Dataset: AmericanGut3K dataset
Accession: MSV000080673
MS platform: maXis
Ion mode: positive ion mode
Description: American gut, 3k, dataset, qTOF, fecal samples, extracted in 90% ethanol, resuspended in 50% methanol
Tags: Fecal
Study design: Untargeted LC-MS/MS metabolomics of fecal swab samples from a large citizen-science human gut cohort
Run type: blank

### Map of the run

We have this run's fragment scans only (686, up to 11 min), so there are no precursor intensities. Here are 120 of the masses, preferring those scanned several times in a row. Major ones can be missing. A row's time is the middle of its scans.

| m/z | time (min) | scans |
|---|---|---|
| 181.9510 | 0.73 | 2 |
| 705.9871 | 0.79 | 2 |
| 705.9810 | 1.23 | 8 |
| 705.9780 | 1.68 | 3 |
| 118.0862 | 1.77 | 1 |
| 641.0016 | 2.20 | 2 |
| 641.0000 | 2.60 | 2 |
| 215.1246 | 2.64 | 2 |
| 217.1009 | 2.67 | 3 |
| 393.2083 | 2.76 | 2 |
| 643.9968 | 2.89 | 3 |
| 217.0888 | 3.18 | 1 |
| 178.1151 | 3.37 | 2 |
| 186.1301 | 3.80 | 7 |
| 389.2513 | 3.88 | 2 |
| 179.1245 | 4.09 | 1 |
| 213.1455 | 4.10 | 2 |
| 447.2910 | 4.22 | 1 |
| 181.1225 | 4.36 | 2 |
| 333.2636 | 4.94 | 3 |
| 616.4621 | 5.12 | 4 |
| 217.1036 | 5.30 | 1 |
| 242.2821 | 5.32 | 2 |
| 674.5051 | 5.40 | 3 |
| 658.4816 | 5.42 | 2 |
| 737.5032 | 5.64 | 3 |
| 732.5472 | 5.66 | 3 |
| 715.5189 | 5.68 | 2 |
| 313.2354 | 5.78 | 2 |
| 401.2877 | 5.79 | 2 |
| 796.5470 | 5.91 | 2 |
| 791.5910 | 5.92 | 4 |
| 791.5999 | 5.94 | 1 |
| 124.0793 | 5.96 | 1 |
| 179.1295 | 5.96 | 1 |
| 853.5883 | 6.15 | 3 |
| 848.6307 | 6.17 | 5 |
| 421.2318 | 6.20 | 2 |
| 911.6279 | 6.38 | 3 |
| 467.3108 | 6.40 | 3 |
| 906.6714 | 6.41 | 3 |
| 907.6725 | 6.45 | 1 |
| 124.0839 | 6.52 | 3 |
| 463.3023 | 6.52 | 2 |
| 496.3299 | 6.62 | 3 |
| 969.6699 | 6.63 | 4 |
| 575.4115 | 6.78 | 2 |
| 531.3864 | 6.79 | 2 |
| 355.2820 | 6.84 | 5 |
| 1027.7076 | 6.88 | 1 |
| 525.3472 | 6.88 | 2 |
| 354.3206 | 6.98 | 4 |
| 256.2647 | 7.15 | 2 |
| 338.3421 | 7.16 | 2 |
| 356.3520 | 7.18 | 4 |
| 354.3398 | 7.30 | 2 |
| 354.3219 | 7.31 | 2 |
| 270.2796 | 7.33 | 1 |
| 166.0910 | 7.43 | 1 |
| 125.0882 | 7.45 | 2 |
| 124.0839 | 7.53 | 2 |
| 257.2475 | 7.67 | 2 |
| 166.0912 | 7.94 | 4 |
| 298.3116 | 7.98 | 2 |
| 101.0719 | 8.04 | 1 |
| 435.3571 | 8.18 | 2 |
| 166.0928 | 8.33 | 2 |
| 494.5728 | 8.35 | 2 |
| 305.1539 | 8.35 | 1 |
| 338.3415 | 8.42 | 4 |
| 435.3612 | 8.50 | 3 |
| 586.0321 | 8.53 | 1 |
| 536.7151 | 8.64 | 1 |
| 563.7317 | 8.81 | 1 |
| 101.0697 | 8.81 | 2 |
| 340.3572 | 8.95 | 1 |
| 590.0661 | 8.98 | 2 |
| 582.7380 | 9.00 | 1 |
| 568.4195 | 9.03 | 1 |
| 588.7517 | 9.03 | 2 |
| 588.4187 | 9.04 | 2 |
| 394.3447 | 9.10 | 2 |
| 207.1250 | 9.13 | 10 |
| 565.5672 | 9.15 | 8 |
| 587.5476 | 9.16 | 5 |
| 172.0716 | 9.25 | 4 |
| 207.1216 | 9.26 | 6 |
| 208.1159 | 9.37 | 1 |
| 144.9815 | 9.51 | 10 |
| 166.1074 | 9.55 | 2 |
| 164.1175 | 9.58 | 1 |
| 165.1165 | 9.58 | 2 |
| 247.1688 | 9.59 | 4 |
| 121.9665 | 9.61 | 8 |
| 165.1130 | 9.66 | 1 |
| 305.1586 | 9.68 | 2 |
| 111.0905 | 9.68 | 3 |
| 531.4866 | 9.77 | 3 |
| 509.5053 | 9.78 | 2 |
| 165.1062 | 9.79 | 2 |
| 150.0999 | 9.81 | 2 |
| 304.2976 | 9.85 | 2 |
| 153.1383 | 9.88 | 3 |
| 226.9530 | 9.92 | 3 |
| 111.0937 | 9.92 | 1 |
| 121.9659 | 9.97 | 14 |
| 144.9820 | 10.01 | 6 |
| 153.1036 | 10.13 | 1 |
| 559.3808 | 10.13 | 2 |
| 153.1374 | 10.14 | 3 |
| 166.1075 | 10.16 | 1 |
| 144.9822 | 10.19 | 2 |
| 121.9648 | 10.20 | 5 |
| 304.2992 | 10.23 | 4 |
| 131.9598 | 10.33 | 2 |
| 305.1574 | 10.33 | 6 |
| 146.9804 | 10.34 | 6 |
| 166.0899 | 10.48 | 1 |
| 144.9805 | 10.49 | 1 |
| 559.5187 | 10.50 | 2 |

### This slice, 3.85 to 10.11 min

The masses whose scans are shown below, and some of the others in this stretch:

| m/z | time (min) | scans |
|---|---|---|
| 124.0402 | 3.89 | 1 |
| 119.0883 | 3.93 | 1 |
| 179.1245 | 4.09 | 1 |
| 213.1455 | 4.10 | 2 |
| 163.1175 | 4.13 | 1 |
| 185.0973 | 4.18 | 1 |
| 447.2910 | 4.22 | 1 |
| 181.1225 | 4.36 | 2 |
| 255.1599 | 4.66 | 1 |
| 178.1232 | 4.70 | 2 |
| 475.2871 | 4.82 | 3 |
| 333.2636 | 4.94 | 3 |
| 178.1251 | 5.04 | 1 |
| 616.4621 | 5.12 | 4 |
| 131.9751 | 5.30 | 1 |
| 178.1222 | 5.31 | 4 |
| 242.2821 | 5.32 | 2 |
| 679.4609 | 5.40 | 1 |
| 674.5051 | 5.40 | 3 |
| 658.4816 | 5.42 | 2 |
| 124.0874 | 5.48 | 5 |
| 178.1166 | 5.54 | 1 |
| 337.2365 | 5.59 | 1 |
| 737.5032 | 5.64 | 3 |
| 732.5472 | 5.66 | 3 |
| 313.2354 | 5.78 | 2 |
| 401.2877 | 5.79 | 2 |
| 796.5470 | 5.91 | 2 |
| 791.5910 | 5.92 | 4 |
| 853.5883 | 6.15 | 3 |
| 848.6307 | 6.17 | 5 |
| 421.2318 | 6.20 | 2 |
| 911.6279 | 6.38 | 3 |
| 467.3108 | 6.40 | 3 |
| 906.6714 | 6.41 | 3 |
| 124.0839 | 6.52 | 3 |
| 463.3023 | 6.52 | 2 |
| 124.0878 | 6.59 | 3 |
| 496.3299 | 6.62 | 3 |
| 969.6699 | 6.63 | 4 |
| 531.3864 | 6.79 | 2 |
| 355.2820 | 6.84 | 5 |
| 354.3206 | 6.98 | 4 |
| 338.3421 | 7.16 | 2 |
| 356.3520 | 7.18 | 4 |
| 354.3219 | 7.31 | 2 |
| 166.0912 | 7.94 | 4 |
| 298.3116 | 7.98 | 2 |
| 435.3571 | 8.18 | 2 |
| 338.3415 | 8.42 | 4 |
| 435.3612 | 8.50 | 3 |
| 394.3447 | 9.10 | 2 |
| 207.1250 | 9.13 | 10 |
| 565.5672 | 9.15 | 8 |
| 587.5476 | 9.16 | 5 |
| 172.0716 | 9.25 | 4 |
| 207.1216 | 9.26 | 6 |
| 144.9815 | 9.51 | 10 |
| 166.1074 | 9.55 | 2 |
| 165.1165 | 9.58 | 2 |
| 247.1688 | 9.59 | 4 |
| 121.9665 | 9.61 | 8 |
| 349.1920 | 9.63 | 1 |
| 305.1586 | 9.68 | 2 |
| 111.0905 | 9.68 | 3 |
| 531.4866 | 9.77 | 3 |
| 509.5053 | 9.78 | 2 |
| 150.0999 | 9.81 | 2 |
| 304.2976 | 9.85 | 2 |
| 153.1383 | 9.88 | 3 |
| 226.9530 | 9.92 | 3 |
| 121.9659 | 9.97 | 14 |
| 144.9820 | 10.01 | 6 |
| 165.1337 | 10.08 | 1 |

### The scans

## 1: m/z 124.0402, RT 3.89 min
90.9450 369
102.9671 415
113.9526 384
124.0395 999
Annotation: Best ion formula, uncertain: C6H6NO2+. A better scan would help confirm this.

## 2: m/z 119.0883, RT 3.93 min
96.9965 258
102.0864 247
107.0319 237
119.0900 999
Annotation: Best ion formula, uncertain: C6H15S+.

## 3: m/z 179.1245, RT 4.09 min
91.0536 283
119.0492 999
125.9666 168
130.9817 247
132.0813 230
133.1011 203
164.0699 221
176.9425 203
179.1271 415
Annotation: No annotation.

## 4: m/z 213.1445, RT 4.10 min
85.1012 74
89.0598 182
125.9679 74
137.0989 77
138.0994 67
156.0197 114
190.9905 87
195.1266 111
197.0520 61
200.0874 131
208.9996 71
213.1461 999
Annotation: Best ion formula, uncertain: C10H22NaO3+. This ion alone may not settle the call.

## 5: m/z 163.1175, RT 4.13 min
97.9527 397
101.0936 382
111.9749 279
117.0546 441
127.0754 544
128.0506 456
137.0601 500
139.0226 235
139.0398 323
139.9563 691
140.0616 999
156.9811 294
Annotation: No confident match or formula.

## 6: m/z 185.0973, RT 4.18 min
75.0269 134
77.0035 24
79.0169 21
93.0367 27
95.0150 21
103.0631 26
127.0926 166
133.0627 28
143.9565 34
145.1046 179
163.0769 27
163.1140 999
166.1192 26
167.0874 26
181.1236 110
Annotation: Best ion formula, uncertain: C8H18NaOS+. This ion alone may not settle the call. Some main peaks are unassigned, so the spectrum may be mixed.

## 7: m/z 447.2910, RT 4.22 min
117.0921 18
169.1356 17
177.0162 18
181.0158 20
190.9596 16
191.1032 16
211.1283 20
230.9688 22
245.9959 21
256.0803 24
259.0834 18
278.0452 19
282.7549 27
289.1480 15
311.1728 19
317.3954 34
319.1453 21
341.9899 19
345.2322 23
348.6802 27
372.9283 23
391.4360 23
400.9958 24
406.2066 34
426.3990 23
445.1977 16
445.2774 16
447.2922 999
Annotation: Best ion formula, uncertain: C21H44NaO8+. This ion alone may not settle the call.

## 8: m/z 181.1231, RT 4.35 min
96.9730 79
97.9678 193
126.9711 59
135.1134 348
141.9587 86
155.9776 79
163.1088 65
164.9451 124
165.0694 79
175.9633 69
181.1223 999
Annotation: The ion is C11H17O2+. A better scan would help confirm this.

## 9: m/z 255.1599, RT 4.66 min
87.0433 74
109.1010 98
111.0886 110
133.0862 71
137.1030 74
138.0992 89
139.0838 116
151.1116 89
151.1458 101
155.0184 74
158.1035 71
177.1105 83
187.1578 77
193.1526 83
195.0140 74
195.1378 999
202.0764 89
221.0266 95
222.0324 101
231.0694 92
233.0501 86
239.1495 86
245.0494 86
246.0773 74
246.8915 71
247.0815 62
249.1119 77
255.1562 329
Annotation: The ion is C14H23O4+. A better scan would help confirm this.
Peak assignments: 255.1562 = precursor; 195.1378 = C12H19O2+; 151.1116 = C10H15O+; 109.1010 = C8H13+; 87.0433 = C4H7O2+

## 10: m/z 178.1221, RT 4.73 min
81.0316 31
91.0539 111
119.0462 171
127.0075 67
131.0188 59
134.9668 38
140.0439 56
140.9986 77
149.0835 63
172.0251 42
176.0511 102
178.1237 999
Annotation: Likely formula C11H15NO ([M+H]+, ion C11H16NO+).

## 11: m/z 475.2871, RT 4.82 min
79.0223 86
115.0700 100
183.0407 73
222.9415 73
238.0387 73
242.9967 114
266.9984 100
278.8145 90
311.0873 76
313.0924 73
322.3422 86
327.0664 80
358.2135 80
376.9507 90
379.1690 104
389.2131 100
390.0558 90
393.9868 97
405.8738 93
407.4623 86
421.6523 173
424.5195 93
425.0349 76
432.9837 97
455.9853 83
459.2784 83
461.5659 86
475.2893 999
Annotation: Best ion formula, uncertain: C28H43O4S+. A better scan would help confirm this.

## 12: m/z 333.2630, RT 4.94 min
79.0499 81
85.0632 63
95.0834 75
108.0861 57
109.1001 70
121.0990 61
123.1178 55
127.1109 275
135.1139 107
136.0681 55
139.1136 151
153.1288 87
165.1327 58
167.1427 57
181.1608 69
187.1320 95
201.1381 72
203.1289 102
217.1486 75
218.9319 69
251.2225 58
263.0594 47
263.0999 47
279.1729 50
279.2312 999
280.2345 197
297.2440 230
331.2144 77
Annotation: Likely formula C18H36O5 ([M+H]+, ion C18H37O5+). Class: Fatty Acyls.
Peak assignments: 279.2312 = C18H31O2+; 187.1320 = C10H19O3+; 167.1427 = C11H19O+; 127.1109 = C8H15O+; 109.1001 = C8H13+

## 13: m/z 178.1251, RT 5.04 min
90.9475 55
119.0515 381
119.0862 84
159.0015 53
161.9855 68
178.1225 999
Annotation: Losses from the precursor: C3H9N to 119.0515. By mass alone: 119.0862 C9H11+. Formula candidates: C8H20NOS+ 0.14.

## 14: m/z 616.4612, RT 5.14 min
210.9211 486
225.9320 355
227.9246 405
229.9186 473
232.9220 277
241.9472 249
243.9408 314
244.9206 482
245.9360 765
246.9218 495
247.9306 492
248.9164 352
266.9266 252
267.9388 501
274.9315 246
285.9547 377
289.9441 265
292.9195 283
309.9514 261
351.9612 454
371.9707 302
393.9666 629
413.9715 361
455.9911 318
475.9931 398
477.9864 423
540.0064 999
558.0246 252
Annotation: Best ion formula, uncertain: C30H66NO11+. A better scan would help confirm this. Some main peaks are unassigned, so the spectrum may be mixed.

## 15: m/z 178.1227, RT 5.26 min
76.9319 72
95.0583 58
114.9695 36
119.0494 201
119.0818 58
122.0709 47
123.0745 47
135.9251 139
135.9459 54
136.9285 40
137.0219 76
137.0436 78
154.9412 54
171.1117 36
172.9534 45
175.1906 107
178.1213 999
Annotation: Best ion formula, uncertain: C11H16NO+.

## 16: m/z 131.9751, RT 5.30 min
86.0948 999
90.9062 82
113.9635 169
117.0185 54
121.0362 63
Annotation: Reads as inorganic or metal-containing ion. A better scan would help confirm this.

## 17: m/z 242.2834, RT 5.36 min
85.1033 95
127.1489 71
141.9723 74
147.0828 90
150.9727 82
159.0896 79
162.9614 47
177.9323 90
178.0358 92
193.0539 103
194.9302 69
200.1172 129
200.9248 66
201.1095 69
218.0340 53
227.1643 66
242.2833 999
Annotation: Best ion formula, uncertain: C16H36N+.

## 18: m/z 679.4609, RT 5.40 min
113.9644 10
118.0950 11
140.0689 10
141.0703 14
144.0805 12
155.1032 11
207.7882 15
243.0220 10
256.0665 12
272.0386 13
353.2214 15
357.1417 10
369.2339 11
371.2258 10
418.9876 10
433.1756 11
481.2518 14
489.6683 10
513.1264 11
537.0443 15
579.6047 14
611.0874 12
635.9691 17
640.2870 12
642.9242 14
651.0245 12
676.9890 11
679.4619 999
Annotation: Best ion formula, uncertain: C33H68NaO12+. This ion alone may not settle the call.

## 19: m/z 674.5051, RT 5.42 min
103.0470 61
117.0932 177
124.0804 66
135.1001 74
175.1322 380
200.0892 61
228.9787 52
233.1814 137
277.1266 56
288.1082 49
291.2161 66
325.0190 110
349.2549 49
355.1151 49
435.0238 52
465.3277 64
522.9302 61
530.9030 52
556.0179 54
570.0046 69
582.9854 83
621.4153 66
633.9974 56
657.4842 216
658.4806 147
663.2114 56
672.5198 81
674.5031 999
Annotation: Best ion formula, uncertain: C33H72NO12+. A better scan would help confirm this.

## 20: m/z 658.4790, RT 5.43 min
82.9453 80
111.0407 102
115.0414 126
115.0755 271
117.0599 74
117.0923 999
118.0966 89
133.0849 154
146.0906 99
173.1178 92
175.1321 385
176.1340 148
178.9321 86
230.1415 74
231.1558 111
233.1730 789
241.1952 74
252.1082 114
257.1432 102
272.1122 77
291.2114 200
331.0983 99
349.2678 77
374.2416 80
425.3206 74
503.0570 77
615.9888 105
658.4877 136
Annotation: By mass alone: 173.1178 C9H17O3+, 115.0755 C6H11O2+.

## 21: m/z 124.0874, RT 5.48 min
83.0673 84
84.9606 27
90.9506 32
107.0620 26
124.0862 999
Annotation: Likely formula C6H9N3 ([M+H]+, ion C6H10N3+).

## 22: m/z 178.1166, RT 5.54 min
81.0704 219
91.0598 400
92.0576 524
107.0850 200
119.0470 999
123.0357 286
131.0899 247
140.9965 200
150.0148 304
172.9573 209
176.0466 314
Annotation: Unassigned.

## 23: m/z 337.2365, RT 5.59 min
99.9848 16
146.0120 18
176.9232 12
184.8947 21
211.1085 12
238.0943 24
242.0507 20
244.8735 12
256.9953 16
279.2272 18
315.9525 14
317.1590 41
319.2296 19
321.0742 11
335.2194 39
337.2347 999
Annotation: The ion is C20H33O4+. A better scan would help confirm this.

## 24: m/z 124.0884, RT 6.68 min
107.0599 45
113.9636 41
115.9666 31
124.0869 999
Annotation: Best ion formula, uncertain: C6H10N3+.

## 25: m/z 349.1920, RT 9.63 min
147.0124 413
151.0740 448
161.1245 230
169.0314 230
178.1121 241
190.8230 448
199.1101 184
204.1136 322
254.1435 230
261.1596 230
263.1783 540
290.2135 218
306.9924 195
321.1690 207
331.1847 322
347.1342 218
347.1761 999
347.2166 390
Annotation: Formula candidates: C19H29N2O2S+ 0.14.

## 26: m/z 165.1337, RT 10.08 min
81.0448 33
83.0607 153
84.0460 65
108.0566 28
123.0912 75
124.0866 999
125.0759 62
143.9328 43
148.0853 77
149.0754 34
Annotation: No annotation.

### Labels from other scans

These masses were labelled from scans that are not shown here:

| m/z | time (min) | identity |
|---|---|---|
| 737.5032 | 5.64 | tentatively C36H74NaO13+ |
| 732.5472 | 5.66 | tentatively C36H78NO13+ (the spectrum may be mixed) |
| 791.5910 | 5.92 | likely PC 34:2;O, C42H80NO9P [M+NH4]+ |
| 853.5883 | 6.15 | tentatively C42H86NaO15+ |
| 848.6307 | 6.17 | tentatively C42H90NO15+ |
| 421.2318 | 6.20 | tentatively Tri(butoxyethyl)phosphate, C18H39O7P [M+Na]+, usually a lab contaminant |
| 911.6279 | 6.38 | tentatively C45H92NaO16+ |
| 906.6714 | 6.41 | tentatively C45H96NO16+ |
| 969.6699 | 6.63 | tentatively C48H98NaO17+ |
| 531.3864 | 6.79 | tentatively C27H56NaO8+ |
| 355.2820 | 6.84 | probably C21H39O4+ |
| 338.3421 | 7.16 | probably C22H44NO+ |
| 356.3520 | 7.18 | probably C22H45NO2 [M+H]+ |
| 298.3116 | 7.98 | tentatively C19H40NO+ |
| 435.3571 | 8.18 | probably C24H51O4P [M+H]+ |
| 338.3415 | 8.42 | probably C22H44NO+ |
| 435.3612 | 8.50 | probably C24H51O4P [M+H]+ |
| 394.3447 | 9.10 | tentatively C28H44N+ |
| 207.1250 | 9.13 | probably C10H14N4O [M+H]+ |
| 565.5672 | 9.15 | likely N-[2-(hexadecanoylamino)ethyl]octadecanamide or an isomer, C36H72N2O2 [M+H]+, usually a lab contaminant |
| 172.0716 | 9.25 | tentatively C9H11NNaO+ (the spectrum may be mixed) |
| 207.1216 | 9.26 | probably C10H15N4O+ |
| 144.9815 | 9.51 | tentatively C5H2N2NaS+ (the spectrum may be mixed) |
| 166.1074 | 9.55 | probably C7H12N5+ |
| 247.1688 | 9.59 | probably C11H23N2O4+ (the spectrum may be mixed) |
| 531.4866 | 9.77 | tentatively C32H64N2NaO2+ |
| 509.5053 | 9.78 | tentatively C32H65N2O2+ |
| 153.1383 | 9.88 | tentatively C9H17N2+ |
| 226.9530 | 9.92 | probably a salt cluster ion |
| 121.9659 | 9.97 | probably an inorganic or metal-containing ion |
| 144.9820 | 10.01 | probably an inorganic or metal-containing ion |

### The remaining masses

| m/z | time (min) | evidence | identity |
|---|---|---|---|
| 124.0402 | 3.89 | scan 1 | tentatively C6H6NO2+ |
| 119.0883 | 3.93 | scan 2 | tentatively C6H15S+ |
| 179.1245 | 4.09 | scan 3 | unknown |
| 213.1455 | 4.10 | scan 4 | tentatively C10H22NaO3+ |
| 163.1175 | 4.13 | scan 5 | unknown |
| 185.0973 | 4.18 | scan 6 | tentatively C8H18NaOS+ (the spectrum may be mixed) |
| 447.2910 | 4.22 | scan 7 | tentatively C21H44NaO8+ |
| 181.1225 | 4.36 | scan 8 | probably C11H17O2+ |
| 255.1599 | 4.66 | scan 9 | probably C14H23O4+ |
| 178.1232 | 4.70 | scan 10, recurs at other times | probably C11H15NO [M+H]+ (perhaps background, or a peak's tail) |
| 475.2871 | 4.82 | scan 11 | tentatively C28H43O4S+ |
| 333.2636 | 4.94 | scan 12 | probably C18H36O5 [M+H]+ |
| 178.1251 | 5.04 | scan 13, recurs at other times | unknown (perhaps background, or a peak's tail) |
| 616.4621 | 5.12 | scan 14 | tentatively C30H66NO11+ (the spectrum may be mixed) |
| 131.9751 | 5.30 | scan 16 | probably an inorganic or metal-containing ion |
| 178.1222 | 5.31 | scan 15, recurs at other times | tentatively C11H16NO+ (perhaps background, or a peak's tail) |
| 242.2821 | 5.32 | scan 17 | tentatively C16H36N+ |
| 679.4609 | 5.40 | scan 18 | tentatively C33H68NaO12+ |
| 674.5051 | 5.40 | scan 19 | tentatively C33H72NO12+ |
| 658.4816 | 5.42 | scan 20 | unknown |
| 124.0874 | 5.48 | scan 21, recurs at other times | probably C6H9N3 [M+H]+ (perhaps background, or a peak's tail) |
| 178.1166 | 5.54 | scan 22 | unknown |
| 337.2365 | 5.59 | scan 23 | probably C20H33O4+ |
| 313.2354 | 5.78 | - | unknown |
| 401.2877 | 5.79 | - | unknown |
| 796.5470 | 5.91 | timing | probably [M+Na]+ of the molecule that gives 791.5910 (likely PC 34:2;O) |
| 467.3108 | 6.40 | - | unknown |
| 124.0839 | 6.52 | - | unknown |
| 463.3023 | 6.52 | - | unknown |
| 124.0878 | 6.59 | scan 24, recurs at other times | tentatively C6H10N3+ (perhaps background, or a peak's tail) |
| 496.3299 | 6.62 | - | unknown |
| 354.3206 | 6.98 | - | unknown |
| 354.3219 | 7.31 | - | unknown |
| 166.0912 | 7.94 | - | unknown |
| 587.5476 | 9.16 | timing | probably [M+Na]+ of the molecule that gives 565.5672 (likely N-[2-(hexadecanoylamino)ethyl]octadecanamide or an isomer), usually a lab contaminant |
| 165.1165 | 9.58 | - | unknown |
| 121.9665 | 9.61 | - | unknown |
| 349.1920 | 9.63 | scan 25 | unknown |
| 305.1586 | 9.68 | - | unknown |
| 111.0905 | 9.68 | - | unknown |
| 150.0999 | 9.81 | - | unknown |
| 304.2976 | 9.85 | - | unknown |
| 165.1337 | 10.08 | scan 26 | unknown |

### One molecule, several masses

- At 5.92 min, 2 masses probably come from one molecule, likely PC 34:2;O (C42H80NO9P): 791.5910 [M+NH4]+ and 796.5470 [M+Na]+.
- At 9.15 min, 2 masses probably come from one molecule, likely N-[2-(hexadecanoylamino)ethyl]octadecanamide or an isomer (C36H72N2O2), usually a lab contaminant: 565.5672 [M+H]+ and 587.5476 [M+Na]+.